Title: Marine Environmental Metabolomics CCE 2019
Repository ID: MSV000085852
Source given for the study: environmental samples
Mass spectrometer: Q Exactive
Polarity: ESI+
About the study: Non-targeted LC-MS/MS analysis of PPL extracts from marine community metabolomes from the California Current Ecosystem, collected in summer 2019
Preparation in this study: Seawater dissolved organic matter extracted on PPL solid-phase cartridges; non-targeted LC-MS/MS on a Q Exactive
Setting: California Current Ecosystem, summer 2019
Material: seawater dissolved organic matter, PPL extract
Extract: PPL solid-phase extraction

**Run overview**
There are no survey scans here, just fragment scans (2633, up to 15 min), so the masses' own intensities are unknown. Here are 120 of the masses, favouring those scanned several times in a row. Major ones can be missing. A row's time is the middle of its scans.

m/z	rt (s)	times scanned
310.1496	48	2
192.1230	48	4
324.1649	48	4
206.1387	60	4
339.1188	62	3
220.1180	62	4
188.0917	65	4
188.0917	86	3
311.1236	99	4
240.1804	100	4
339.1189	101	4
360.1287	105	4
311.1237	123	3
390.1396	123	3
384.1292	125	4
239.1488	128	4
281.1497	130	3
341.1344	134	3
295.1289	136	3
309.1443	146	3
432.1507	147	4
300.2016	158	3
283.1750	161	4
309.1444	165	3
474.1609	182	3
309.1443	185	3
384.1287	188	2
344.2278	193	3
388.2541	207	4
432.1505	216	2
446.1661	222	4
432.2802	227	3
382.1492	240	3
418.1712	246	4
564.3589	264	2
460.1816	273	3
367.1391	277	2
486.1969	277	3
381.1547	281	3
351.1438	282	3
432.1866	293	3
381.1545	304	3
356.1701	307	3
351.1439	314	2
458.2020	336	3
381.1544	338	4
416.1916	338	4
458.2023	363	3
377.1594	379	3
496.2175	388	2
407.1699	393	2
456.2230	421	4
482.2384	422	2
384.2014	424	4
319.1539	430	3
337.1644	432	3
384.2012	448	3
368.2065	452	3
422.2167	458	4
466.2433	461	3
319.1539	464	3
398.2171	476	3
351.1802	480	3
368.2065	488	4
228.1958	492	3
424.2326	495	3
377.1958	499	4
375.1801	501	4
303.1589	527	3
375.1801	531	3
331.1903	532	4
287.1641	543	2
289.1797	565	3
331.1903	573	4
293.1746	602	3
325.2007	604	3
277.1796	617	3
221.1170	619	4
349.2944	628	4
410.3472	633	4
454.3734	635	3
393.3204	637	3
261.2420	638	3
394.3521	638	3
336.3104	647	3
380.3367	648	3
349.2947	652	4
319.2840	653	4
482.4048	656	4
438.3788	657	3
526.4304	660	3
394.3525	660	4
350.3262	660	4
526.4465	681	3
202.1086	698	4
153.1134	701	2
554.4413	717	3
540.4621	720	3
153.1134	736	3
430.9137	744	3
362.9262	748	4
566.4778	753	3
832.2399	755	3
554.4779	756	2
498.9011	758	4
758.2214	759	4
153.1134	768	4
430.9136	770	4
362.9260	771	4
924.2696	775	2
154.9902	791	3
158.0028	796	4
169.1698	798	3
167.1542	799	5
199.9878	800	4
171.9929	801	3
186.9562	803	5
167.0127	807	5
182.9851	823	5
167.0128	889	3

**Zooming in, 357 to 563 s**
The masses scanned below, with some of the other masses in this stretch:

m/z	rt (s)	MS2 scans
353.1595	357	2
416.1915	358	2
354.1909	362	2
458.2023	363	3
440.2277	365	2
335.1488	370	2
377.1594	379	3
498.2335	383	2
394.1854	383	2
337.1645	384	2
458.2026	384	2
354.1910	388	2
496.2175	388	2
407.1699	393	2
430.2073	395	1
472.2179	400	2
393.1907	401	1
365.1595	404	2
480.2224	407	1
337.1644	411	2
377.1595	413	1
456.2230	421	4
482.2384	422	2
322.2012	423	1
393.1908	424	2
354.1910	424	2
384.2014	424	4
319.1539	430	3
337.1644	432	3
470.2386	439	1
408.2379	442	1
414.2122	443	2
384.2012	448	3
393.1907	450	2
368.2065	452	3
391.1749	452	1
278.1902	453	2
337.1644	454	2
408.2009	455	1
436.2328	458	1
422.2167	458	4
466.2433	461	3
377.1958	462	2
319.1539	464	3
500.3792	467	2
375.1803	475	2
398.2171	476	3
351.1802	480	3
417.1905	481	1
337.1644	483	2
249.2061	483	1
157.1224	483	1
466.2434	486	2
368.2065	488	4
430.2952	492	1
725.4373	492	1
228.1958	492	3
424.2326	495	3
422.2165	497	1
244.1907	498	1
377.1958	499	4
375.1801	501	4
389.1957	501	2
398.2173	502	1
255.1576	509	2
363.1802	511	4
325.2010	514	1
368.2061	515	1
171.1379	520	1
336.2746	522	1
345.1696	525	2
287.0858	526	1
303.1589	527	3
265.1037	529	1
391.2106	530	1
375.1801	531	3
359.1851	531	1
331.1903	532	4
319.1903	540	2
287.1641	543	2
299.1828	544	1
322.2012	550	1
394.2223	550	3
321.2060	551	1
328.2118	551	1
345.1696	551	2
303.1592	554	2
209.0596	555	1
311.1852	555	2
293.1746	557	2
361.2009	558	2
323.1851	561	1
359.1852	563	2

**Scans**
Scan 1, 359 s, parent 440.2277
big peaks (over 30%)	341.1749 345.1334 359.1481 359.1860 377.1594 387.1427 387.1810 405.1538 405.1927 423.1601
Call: Likely formula C22H30O8 ([M+NH4]+, ion C22H34NO8+).

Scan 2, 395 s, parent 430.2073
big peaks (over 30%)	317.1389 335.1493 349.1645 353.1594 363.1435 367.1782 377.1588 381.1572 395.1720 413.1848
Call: Likely formula C20H28O9 ([M+NH4]+, ion C20H32NO9+).

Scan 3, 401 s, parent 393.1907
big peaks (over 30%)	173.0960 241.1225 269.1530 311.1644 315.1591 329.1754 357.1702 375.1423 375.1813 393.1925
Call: Likely formula C21H28O7 ([M+H]+, ion C21H29O7+).
Assigned peaks:
393.1925 = C21H29O7+ (precursor)
375.1813 = C21H27O6+ loss of H2O
357.1702 = C21H25O5+ loss of 2 H2O
329.1754 = C20H25O4+ loss of CH2O2 + H2O
311.1644 = C20H23O3+
241.1225 = C16H17O2+ loss of C5H12O5
173.0960 = C12H13O+

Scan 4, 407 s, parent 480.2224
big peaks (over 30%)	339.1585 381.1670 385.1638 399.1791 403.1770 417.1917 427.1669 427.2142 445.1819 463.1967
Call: Likely formula C24H30O9 ([M+NH4]+, ion C24H34NO9+).
Assigned peaks:
463.1967 = C24H31O9+ loss of NH3
417.1917 = C23H29O7+ loss of CH5NO2
403.1770 = C22H27O7+ loss of C2H7NO2

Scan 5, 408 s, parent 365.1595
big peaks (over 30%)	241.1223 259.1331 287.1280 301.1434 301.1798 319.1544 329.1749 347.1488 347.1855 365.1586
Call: Likely formula C19H24O7 ([M+H]+, ion C19H25O7+).
Assigned peaks:
365.1586 = C19H25O7+ (precursor)
319.1544 = C18H23O5+ loss of CH2O2
287.1280 = C17H19O4+ loss of C2H6O3
259.1331 = C16H19O3+ loss of C3H6O4
241.1223 = C16H17O2+ loss of C3H8O5

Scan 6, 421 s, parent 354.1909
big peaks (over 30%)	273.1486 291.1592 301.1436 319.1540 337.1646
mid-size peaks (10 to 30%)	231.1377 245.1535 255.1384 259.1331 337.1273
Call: Likely formula C18H24O6 ([M+NH4]+, ion C18H28NO6+).
Assigned peaks:
301.1436 = C18H21O4+ loss of 2 H2O + NH3
291.1592 = C17H23O4+ loss of CH5NO2
273.1486 = C17H21O3+
259.1331 = C16H19O3+
255.1384 = C17H19O2+
245.1535 = C16H21O2+ loss of C2H7NO4
231.1377 = C15H19O2+ loss of C3H9NO4

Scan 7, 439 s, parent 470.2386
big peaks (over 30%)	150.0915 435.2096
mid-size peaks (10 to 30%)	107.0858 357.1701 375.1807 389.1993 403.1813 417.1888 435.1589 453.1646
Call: The ion is C23H36NO9+. A better scan would help confirm this.
Assigned peaks:
375.1807 = C21H27O6+
357.1701 = C21H25O5+
150.0915 = C9H12NO+
107.0858 = C8H11+

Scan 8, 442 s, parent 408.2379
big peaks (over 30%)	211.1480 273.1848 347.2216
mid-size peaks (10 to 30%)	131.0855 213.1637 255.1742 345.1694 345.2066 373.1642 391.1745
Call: Likely formula C22H30O6 ([M+NH4]+, ion C22H34NO6+).

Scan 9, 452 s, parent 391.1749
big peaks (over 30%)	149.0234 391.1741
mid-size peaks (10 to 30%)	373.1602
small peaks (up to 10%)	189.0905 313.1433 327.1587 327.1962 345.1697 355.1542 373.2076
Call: Likely formula C21H26O7 ([M+H]+, ion C21H27O7+).
Assigned peaks:
391.1741 = C21H27O7+ (precursor)
355.1542 = C21H23O5+ loss of 2 H2O
149.0234 = C8H5O3+

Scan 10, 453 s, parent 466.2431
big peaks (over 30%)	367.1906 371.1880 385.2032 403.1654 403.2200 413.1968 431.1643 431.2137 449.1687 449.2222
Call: Likely formula C24H32O8 ([M+NH4]+, ion C24H36NO8+).
Assigned peaks:
413.1968 = C24H29O6+ loss of 2 H2O + NH3
385.2032 = C23H29O5+
367.1906 = C23H27O4+

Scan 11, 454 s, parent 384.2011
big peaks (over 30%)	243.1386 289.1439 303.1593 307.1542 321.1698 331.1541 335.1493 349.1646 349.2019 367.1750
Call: The ion is C19H30NO7+.
Assigned peaks:
335.1493 = C18H23O6+
331.1541 = C19H23O5+ loss of 2 H2O + NH3
321.1698 = C18H25O5+ loss of CH5NO2
307.1542 = C17H23O5+ loss of C2H7NO2
303.1593 = C18H23O4+
289.1439 = C17H21O4+
243.1386 = C16H19O2+

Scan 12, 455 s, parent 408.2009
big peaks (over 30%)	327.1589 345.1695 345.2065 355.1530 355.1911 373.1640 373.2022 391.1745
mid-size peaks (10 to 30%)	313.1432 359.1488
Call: Elutes with scan 9, and the two masses fit one molecule, C21H26O7, as [M+H]+ there and [M+NH4]+ here. So this ion is probably C21H30NO7+.

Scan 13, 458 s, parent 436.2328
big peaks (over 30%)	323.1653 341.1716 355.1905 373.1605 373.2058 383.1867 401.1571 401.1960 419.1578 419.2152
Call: Likely formula C23H30O7 ([M+NH4]+, ion C23H34NO7+). A better scan would help confirm this.
Assigned peaks:
401.1960 = C23H29O6+ loss of H2O + NH3
383.1867 = C23H27O5+ loss of 2 H2O + NH3
355.1905 = C22H27O4+
323.1653 = C21H23O3+

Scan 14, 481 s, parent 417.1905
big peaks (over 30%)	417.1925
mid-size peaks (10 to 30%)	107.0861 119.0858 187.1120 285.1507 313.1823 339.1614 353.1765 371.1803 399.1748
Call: Likely formula C23H28O7 ([M+H]+, ion C23H29O7+).
Assigned peaks:
417.1925 = C23H29O7+ (precursor)
353.1765 = C22H25O4+ loss of CH2O2 + H2O
187.1120 = C13H15O+
119.0858 = C9H11+
107.0861 = C8H11+

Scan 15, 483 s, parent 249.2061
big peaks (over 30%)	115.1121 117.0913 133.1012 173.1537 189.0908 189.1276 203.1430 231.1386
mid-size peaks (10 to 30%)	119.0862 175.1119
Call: Likely formula C13H28O4 ([M+H]+, ion C13H29O4+).

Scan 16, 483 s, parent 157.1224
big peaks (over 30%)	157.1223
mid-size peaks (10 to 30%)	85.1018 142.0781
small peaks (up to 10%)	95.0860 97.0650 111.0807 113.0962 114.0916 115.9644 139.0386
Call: The ion is C9H17O2+.

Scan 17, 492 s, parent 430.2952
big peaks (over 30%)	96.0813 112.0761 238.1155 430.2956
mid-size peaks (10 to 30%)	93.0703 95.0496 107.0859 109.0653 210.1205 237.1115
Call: The ion is C26H40NO4+. A better scan would help confirm this.
Assigned peaks:
430.2956 = C26H40NO4+ (precursor)
112.0761 = C6H10NO+
109.0653 = C7H9O+
107.0859 = C8H11+
96.0813 = C6H10N+
95.0496 = C6H7O+
93.0703 = C7H9+

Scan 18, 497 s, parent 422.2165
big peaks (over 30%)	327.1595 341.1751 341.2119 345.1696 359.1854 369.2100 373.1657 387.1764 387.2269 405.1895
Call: Likely formula C22H28O7 ([M+NH4]+, ion C22H32NO7+).
Assigned peaks:
373.1657 = C21H25O6+
359.1854 = C21H27O5+ loss of CH5NO2
341.1751 = C21H25O4+
327.1595 = C20H23O4+

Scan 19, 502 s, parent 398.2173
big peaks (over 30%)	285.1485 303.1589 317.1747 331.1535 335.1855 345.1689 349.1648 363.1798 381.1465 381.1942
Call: Likely formula C20H28O7 ([M+NH4]+, ion C20H32NO7+).

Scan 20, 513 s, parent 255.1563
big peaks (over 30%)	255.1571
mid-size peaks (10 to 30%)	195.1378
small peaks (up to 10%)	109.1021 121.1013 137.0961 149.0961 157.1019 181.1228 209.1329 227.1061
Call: Likely formula C12H24O4 ([M+Na]+, ion C12H24NaO4+). Another ion of the same compound would help confirm this.
Assigned peaks:
255.1571 = C12H24NaO4+ (precursor)
195.1378 = C12H19O2+
181.1228 = C11H17O2+
149.0961 = C10H13O+
137.0961 = C9H13O+
121.1013 = C9H13+
109.1021 = C8H13+

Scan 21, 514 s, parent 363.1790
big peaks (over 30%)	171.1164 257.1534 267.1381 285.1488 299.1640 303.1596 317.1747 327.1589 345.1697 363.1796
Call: Likely formula C20H26O6 ([M+H]+, ion C20H27O6+).
Assigned peaks:
363.1796 = C20H27O6+ (precursor)
345.1697 = C20H25O5+ loss of H2O
303.1596 = C18H23O4+ loss of C2H4O2
285.1488 = C18H21O3+ loss of C2H6O3
267.1381 = C18H19O2+

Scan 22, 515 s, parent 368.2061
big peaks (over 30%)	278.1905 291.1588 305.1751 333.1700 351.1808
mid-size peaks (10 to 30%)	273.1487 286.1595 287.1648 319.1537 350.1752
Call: Likely formula C19H26O6 ([M+NH4]+, ion C19H30NO6+).
Assigned peaks:
351.1808 = C19H27O6+ loss of NH3
333.1700 = C19H25O5+ loss of H2O + NH3
305.1751 = C18H25O4+ loss of CH5NO2
287.1648 = C18H23O3+
273.1487 = C17H21O3+

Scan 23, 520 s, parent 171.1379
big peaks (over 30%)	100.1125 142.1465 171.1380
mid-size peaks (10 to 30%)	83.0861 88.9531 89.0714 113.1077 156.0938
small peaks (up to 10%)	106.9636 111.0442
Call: Likely formula C10H18O2 ([M+H]+, ion C10H19O2+). Some main peaks are unassigned, so the spectrum may be mixed.

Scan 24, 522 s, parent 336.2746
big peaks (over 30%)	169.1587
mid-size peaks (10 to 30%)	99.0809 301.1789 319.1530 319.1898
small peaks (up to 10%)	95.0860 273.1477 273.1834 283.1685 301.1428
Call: Likely formula C17H34O5 ([M+NH4]+, ion C17H38NO5+). A better scan would help confirm this.
Assigned peaks:
169.1587 = C11H21O+
99.0809 = C6H11O+
95.0860 = C7H11+

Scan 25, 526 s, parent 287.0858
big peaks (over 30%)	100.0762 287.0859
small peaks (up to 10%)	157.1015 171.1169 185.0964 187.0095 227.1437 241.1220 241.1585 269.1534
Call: Fragments with one fitting formula: 171.1169 C13H15+, 157.1015 C12H13+, 100.0762 C5H10NO+. No confident formula. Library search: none.

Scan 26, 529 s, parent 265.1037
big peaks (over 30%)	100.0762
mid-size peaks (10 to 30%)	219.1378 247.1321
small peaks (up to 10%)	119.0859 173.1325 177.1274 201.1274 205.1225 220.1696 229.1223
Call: Fragments with one fitting formula: 119.0859 C9H11+, 100.0762 C5H10NO+. No confident formula. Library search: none.

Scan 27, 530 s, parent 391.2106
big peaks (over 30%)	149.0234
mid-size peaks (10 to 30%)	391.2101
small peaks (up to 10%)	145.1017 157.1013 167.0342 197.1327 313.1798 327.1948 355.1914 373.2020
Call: Likely formula C22H30O6 ([M+H]+, ion C22H31O6+).
Assigned peaks:
391.2101 = C22H31O6+ (precursor)
373.2020 = C22H29O5+ loss of H2O
167.0342 = C8H7O4+
157.1013 = C12H13+
149.0234 = C8H5O3+

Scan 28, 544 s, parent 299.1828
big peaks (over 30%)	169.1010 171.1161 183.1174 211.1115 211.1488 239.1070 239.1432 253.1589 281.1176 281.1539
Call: The ion is C14H28NaO5+. Another ion of the same compound would help confirm this. Some main peaks are unassigned, so the spectrum may be mixed.

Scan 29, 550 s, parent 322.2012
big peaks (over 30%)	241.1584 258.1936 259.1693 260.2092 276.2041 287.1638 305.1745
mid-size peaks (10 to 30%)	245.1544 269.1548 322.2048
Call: Likely formula C18H24O4 ([M+NH4]+, ion C18H28NO4+).

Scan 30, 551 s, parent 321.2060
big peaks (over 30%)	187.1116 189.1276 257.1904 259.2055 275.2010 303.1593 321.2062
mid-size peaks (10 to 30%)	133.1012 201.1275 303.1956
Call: Likely formula C19H28O4 ([M+H]+, ion C19H29O4+).
Assigned peaks:
321.2062 = C19H29O4+ (precursor)
303.1956 = C19H27O3+ loss of H2O
275.2010 = C18H27O2+ loss of CH2O2
259.2055 = C18H27O+ loss of CH2O3
257.1904 = C18H25O+ loss of CH2O2 + H2O
201.1275 = C14H17O+ loss of C5H12O3
189.1276 = C13H17O+ loss of C6H12O3
187.1116 = C13H15O+ loss of C6H14O3
133.1012 = C10H13+ loss of C9H16O4

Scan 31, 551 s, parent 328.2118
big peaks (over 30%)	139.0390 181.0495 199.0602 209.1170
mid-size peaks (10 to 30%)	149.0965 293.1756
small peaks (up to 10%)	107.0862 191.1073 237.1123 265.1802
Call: Likely formula C17H26O5 ([M+NH4]+, ion C17H30NO5+).
Assigned peaks:
293.1756 = C17H25O4+ loss of H2O + NH3
265.1802 = C16H25O3+ loss of CH5NO2
209.1170 = C12H17O3+ loss of C5H13NO2
199.0602 = C9H11O5+ loss of C8H19N
149.0965 = C10H13O+ loss of C7H17NO4
139.0390 = C7H7O3+ loss of C10H23NO2
107.0862 = C8H11+

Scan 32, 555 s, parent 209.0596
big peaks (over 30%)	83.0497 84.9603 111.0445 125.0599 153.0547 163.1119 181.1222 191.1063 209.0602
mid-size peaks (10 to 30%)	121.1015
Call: Fragments with one fitting formula: 83.0497 C5H7O+. No confident formula. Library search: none.

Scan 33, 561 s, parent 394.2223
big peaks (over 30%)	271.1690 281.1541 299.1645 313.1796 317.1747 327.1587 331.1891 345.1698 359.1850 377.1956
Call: Likely formula C21H28O6 ([M+NH4]+, ion C21H32NO6+).
Assigned peaks:
345.1698 = C20H25O5+
317.1747 = C19H25O4+ loss of C2H7NO2
299.1645 = C19H23O3+
281.1541 = C19H21O2+

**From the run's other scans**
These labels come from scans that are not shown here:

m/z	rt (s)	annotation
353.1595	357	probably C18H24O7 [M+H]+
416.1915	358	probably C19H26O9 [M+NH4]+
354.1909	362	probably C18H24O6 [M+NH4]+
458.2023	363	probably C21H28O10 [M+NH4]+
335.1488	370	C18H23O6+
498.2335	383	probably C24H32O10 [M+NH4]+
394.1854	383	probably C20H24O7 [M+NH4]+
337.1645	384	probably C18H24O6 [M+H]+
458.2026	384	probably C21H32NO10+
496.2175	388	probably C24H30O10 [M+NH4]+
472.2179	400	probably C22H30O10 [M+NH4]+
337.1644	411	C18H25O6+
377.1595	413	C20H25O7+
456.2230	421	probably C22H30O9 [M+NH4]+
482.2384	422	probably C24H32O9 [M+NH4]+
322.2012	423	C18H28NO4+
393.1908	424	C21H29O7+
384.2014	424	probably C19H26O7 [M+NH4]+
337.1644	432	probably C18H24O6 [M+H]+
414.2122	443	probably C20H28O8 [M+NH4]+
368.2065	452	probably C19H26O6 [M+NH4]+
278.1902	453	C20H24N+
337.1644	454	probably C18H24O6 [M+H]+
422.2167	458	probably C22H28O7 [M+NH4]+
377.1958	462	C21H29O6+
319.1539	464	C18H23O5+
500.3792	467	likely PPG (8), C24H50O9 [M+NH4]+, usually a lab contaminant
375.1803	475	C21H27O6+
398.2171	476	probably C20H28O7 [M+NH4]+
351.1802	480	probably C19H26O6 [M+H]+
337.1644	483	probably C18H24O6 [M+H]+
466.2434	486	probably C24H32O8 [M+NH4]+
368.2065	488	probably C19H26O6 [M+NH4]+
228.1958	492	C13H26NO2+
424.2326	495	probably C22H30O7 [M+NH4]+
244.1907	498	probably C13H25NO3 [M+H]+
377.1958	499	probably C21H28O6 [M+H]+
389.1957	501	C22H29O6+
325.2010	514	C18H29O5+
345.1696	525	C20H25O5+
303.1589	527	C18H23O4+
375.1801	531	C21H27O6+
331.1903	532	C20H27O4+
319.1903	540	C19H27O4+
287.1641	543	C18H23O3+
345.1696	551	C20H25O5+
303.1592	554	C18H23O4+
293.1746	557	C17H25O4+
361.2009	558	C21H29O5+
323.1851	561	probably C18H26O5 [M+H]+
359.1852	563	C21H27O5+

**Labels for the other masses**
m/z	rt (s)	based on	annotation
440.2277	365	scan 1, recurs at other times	probably C22H30O8 [M+NH4]+ (perhaps background, or a peak's tail)
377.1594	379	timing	probably [M+H]+ of the molecule that gives 394.1854 (C20H24O7)
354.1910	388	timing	probably [M+NH4]+ of the molecule that gives 337.1645 (C18H24O6)
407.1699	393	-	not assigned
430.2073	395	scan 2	probably C20H28O9 [M+NH4]+
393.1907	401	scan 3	probably C21H28O7 [M+H]+
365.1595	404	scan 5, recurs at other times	probably C19H24O7 [M+H]+ (perhaps background, or a peak's tail)
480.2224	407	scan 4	probably C24H30O9 [M+NH4]+
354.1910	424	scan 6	probably C18H24O6 [M+NH4]+
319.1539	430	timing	probably [M+H-H2O]+ of the molecule that gives 337.1644 (C18H24O6)
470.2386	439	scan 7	probably C23H36NO9+
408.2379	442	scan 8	probably C22H30O6 [M+NH4]+
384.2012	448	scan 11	C19H30NO7+
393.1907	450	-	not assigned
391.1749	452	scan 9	probably C21H26O7 [M+H]+
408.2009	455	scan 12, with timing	probably [M+NH4]+ of the molecule that gives 391.1749 (C21H26O7)
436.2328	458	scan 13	probably C23H30O7 [M+NH4]+
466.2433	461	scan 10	probably C24H32O8 [M+NH4]+
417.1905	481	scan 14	probably C23H28O7 [M+H]+
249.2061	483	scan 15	probably C13H28O4 [M+H]+
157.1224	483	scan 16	probably C9H17O2+
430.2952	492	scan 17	probably C26H40NO4+
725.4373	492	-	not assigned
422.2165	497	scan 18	probably C22H28O7 [M+NH4]+
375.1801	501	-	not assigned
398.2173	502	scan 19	probably C20H28O7 [M+NH4]+
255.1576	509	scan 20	probably C12H24O4 [M+Na]+
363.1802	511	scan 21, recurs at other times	probably C20H26O6 [M+H]+ (perhaps background, or a peak's tail)
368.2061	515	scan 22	probably C19H26O6 [M+NH4]+
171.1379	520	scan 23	probably C10H18O2 [M+H]+ (the spectrum may be mixed)
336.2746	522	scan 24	probably C17H34O5 [M+NH4]+
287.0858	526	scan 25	not assigned
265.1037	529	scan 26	not assigned
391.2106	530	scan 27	probably C22H30O6 [M+H]+
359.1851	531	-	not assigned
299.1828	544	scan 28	probably C14H28NaO5+ (the spectrum may be mixed)
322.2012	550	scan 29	probably C18H24O4 [M+NH4]+
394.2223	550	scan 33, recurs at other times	probably C21H28O6 [M+NH4]+ (perhaps background, or a peak's tail)
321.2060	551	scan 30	probably C19H28O4 [M+H]+
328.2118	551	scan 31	probably C17H26O5 [M+NH4]+
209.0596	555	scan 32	not assigned
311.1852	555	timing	probably [M+H]+ of the molecule that gives 328.2118 (C17H26O5)

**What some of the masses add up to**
- At 383 s, 2 masses probably come from one molecule, C20H24O7: 394.1854 [M+NH4]+ and 377.1594 [M+H]+.
- At 384 s, 2 masses probably come from one molecule, C18H24O6: 337.1645 [M+H]+ and 354.1910 [M+NH4]+.
- At 432 s, 2 masses probably come from one molecule, C18H24O6: 337.1644 [M+H]+ and 319.1539 [M+H-H2O]+.
- At 452 s, 2 masses probably come from one molecule, C21H26O7: 391.1749 [M+H]+ and 408.2009 [M+NH4]+.
- At 551 s, 2 masses probably come from one molecule, C17H26O5: 328.2118 [M+NH4]+ and 311.1852 [M+H]+.